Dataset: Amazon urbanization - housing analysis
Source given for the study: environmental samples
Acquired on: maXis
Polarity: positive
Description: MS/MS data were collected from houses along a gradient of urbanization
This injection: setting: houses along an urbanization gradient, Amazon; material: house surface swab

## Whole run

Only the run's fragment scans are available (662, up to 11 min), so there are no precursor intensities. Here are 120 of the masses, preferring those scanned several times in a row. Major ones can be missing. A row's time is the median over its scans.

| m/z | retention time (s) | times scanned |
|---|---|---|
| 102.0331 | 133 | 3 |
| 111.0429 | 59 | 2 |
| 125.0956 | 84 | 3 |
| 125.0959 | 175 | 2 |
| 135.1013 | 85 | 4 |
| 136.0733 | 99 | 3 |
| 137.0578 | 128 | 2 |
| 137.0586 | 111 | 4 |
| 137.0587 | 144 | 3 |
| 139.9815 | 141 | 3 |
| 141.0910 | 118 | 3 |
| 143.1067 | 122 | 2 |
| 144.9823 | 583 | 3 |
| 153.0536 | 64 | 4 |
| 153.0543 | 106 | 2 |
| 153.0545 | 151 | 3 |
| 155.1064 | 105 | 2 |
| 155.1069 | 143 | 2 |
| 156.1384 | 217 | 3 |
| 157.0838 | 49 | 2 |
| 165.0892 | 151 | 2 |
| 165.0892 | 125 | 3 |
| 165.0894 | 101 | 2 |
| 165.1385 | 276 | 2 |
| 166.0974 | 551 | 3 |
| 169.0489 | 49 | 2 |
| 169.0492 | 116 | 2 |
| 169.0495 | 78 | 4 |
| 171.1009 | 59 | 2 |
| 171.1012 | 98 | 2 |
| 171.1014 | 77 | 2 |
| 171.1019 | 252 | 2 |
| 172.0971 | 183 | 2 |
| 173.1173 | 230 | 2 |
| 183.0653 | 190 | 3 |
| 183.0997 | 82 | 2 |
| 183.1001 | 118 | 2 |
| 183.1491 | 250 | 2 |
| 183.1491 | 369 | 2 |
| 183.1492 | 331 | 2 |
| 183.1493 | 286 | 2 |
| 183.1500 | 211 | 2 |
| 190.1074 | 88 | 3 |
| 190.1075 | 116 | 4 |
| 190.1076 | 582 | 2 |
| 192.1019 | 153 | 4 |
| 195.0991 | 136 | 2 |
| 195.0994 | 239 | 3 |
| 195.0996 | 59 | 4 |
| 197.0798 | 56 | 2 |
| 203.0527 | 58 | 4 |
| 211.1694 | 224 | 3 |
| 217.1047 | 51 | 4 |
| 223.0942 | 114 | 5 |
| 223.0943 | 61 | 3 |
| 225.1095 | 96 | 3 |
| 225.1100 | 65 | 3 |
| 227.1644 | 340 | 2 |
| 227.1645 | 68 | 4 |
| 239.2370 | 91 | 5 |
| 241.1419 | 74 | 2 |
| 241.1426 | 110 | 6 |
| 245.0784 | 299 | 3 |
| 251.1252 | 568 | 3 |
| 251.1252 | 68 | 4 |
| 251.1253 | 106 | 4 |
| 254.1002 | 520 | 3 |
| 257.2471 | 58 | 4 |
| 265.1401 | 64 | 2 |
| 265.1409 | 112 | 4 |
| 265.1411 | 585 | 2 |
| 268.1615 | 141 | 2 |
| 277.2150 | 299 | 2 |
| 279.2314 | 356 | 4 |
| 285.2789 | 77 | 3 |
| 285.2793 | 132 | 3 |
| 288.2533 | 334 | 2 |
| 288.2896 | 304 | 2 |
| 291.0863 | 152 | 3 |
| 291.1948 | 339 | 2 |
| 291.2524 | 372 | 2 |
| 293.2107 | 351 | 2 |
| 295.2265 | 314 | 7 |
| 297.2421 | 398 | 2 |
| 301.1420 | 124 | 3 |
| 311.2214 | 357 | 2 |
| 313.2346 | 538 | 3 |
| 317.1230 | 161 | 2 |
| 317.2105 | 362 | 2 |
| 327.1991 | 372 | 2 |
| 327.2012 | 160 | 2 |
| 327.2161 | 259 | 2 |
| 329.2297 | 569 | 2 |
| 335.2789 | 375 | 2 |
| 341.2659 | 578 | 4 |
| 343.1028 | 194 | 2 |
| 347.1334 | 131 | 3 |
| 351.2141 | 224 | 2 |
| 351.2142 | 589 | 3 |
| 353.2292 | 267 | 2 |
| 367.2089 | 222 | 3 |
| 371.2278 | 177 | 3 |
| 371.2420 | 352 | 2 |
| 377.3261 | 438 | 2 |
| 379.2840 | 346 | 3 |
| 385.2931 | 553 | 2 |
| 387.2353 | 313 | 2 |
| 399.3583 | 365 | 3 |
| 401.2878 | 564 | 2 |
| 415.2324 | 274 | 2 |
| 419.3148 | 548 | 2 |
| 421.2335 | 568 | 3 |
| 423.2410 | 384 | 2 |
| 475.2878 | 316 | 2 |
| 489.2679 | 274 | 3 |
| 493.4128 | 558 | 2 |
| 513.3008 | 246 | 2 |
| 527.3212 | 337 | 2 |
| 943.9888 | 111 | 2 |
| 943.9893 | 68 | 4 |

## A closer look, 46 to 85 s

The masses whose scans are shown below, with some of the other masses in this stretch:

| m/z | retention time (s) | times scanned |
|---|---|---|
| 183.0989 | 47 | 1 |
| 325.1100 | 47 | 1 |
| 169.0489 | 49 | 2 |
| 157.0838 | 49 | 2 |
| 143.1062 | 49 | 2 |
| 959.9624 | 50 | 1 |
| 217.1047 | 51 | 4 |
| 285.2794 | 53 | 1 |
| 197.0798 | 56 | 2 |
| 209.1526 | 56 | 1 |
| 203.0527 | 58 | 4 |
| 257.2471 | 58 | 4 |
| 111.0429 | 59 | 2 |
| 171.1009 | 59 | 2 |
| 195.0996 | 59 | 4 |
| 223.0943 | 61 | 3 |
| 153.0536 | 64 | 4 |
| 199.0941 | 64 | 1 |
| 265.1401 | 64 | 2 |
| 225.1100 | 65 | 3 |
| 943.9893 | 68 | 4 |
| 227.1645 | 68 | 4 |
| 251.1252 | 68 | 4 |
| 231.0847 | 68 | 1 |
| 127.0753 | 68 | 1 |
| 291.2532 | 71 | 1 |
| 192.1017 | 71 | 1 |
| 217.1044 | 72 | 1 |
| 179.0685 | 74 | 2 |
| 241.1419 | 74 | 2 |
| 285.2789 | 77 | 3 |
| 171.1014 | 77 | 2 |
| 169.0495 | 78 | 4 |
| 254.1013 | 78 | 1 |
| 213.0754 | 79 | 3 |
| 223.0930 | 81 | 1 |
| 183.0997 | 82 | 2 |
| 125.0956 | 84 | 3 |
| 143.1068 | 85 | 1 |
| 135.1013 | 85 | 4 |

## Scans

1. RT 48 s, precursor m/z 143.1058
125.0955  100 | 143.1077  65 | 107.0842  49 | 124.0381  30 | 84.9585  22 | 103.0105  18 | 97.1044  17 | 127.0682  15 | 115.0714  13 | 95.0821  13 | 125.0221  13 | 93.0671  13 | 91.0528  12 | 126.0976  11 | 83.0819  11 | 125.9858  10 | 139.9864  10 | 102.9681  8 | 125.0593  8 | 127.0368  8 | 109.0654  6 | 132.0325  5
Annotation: C8H15O2+; most likely C8H14O2 as [M+H]+. No structure assigned.

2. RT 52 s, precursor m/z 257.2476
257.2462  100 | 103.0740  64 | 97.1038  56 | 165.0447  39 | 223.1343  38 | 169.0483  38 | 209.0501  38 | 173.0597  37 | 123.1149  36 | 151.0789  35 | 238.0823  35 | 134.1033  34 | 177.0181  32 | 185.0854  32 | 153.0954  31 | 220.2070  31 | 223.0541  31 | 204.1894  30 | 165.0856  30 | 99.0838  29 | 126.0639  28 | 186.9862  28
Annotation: Ion formula probably C16H33O2+. Much of the strong signal is not assigned to this ion.

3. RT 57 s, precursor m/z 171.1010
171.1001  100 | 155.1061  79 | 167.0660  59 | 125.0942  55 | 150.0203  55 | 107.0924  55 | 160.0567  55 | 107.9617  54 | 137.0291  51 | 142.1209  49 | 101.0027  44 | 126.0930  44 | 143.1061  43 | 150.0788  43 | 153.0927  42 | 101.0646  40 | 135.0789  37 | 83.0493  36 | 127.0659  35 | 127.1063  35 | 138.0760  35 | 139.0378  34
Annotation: Ion formula probably C9H15O3+. Much of the strong signal is not assigned to this ion.

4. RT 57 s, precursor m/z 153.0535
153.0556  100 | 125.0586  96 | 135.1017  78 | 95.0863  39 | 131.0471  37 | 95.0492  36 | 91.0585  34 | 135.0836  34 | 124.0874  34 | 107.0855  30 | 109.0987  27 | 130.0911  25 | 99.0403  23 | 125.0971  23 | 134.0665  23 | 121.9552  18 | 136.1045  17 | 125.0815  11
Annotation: Ion formula probably C8H9O3+. A better scan would help confirm this. Much of the strong signal is not assigned to this ion.

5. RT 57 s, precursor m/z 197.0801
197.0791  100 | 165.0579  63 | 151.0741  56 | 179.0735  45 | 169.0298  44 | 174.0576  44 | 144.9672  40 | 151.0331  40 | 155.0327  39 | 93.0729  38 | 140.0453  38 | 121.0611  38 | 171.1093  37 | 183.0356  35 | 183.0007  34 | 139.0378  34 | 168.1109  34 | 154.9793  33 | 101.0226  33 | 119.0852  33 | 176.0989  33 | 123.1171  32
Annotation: Fragments: 155.0327 C7H7O4+, 151.0741 C9H11O2+, 139.0378 C7H7O3+, 101.0226 C4H5O3+. Ion formula probably C10H13O4+. Much of the strong signal is not assigned to this ion.

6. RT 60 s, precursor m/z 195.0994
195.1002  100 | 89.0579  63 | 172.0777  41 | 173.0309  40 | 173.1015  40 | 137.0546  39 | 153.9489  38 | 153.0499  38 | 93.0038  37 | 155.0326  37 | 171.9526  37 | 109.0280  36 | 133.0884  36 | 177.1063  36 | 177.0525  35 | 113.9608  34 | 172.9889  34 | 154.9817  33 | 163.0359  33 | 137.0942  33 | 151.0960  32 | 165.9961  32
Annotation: Ion formula probably C9H16NaO3+. This ion alone may not settle the call. Much of the strong signal is not assigned to this ion.

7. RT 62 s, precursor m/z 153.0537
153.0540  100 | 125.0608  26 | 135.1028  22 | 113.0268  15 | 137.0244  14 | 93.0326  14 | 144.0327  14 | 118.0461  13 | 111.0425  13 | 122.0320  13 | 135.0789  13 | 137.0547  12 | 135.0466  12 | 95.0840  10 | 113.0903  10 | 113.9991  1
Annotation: Ion formula probably C8H9O3+.

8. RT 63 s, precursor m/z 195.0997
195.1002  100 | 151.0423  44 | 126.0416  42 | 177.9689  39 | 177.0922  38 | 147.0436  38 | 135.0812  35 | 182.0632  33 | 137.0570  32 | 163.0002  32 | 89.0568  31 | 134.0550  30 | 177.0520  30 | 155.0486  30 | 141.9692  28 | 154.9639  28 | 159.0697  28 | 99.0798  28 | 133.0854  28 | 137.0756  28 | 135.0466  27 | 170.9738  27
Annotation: Ion formula probably C9H16NaO3+. This ion alone may not settle the call. Much of the strong signal is not assigned to this ion.

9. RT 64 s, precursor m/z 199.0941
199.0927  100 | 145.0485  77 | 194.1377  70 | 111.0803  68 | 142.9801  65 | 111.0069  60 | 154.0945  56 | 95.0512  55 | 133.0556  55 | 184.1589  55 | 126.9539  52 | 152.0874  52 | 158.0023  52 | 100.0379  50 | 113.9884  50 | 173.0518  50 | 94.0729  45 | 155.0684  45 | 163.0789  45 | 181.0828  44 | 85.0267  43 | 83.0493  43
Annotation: Ion formula probably C8H16NaO4+. This ion alone may not settle the call. Much of the strong signal is not assigned to this ion.

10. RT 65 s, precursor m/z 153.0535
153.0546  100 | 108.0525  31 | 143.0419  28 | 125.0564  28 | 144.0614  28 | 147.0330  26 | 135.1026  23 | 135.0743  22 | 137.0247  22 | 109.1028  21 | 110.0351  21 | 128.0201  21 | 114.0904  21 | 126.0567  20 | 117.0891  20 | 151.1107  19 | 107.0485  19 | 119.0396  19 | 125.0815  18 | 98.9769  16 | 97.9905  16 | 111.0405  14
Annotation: Ion formula probably C8H9O3+. A better scan would help confirm this. Much of the strong signal is not assigned to this ion.

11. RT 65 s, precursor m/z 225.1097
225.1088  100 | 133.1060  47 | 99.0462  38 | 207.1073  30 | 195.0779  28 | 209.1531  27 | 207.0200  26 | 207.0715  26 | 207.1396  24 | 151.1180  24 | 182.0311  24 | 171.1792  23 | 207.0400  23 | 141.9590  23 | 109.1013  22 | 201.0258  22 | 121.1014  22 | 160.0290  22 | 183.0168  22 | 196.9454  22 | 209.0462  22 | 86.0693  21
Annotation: Ion formula probably C10H18NaO4+. This spectrum alone may not be enough to confirm it. Much of the strong signal is not assigned to this ion.

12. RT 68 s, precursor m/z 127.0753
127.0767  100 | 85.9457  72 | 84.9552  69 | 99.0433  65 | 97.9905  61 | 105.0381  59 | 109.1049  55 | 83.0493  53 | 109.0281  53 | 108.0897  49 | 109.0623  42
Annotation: Ion formula probably C7H11O2+.

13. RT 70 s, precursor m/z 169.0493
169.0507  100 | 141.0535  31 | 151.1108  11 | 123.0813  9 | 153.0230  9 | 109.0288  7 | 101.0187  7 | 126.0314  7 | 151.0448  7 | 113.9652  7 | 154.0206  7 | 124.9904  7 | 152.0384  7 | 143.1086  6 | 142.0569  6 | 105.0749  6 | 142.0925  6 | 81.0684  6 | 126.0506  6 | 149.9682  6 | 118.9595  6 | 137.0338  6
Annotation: Assigned ions: 141.0535 C7H9O3+, 109.0288 C6H5O2+. Ion formula probably C8H9O4+.

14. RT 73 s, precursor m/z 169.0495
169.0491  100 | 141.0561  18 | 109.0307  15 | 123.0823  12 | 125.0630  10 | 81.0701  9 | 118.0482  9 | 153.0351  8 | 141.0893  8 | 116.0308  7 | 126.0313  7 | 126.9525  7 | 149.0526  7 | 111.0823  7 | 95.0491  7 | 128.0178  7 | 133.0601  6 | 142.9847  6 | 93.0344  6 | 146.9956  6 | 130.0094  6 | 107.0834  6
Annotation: Ion formula probably C8H9O4+.

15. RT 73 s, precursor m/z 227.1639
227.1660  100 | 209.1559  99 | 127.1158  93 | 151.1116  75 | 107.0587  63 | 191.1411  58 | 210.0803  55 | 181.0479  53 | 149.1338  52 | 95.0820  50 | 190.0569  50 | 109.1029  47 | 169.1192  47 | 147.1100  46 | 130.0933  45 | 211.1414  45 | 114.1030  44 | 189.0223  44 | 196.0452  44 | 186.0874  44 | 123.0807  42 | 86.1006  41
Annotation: Ion formula probably C13H23O3+. Much of the strong signal is not assigned to this ion.

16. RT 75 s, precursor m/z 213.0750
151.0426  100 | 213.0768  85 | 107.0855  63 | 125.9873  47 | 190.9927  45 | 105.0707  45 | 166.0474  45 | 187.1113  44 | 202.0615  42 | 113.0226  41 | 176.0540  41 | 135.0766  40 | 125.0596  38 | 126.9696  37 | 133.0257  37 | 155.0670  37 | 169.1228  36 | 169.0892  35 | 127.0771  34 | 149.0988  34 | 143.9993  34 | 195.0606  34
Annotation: Ion formula probably C10H13O5+. A better scan would help confirm this. Much of the strong signal is not assigned to this ion.

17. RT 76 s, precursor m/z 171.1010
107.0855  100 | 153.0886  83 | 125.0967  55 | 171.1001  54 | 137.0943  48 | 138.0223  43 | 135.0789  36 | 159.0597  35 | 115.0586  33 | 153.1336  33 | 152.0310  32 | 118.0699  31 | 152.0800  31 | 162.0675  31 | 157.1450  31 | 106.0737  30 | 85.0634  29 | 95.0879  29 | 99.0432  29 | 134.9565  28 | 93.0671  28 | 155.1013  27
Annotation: Fragments: 125.0967 C8H13O+, 107.0855 C8H11+. Ion formula probably C9H15O3+. Much of the strong signal is not assigned to this ion.

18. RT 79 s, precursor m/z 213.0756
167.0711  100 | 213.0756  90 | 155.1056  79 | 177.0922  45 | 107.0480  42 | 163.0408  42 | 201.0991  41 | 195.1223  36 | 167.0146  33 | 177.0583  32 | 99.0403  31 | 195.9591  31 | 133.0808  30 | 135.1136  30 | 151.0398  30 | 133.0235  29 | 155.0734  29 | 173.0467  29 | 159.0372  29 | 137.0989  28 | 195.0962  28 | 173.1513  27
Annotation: Ion formula probably C10H13O5+. Much of the strong signal is not assigned to this ion.

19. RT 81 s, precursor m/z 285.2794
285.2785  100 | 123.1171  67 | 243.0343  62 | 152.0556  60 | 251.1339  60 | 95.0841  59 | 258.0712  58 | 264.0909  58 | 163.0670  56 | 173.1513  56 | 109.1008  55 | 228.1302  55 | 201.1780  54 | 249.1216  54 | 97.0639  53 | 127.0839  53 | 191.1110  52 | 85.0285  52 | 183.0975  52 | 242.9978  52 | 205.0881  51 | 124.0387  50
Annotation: Peaks explained: 123.1171 C9H15+, 109.1008 C8H13+, 97.0639 C6H9O+. Ion formula probably C18H37O2+. Much of the strong signal is not assigned to this ion.

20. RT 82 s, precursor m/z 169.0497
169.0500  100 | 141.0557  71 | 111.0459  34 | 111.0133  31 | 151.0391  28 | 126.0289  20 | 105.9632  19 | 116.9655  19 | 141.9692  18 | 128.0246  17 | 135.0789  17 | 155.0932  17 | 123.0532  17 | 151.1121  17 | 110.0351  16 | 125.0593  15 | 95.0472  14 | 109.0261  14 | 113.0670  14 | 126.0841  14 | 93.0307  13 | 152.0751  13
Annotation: Ion formula probably C8H9O4+. Much of the strong signal is not assigned to this ion.

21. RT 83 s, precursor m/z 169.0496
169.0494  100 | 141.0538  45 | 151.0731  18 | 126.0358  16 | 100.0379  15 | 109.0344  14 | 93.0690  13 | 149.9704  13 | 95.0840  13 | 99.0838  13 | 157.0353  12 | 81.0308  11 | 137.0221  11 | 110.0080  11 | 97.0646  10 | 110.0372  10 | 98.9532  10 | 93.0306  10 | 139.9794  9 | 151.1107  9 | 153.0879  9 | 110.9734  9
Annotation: Assigned product ions: 141.0538 C7H9O3+, 137.0221 C7H5O3+, 97.0646 C6H9O+. Ion formula probably C8H9O4+.

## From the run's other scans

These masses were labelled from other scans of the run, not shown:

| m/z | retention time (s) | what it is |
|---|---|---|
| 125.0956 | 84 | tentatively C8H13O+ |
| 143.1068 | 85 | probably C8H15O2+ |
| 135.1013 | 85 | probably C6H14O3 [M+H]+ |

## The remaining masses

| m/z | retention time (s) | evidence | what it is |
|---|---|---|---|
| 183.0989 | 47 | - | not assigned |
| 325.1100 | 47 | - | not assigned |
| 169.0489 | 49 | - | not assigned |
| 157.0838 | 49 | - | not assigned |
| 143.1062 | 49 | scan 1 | probably C8H14O2 [M+H]+ |
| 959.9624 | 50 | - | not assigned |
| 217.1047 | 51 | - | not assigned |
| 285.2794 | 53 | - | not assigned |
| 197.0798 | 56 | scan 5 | tentatively C10H13O4+ (the spectrum may be mixed) |
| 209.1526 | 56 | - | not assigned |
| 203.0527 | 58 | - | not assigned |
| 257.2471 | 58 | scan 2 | tentatively C16H33O2+ (the spectrum may be mixed) |
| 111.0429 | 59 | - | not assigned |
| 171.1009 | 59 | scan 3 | tentatively C9H15O3+ (the spectrum may be mixed) |
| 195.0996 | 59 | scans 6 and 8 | tentatively C9H16NaO3+ (the spectrum may be mixed) |
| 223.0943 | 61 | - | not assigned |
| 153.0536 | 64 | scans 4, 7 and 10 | tentatively C8H9O3+ (the spectrum may be mixed) |
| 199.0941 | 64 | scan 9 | tentatively C8H16NaO4+ (the spectrum may be mixed) |
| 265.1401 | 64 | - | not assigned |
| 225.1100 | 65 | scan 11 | tentatively C10H18NaO4+ (the spectrum may be mixed) |
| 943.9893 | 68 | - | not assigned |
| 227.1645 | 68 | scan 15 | tentatively C13H23O3+ (the spectrum may be mixed) |
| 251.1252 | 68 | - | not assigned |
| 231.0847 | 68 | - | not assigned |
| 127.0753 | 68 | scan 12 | tentatively C7H11O2+ |
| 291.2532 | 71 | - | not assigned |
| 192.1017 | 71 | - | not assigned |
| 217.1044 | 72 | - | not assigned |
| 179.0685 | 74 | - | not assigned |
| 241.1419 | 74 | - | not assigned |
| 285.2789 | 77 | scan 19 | tentatively C18H37O2+ (the spectrum may be mixed) |
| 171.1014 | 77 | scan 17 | tentatively C9H15O3+ (the spectrum may be mixed) |
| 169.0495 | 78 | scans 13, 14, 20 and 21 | tentatively C8H9O4+ |
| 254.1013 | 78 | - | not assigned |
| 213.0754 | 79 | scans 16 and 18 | tentatively C10H13O5+ (the spectrum may be mixed) |
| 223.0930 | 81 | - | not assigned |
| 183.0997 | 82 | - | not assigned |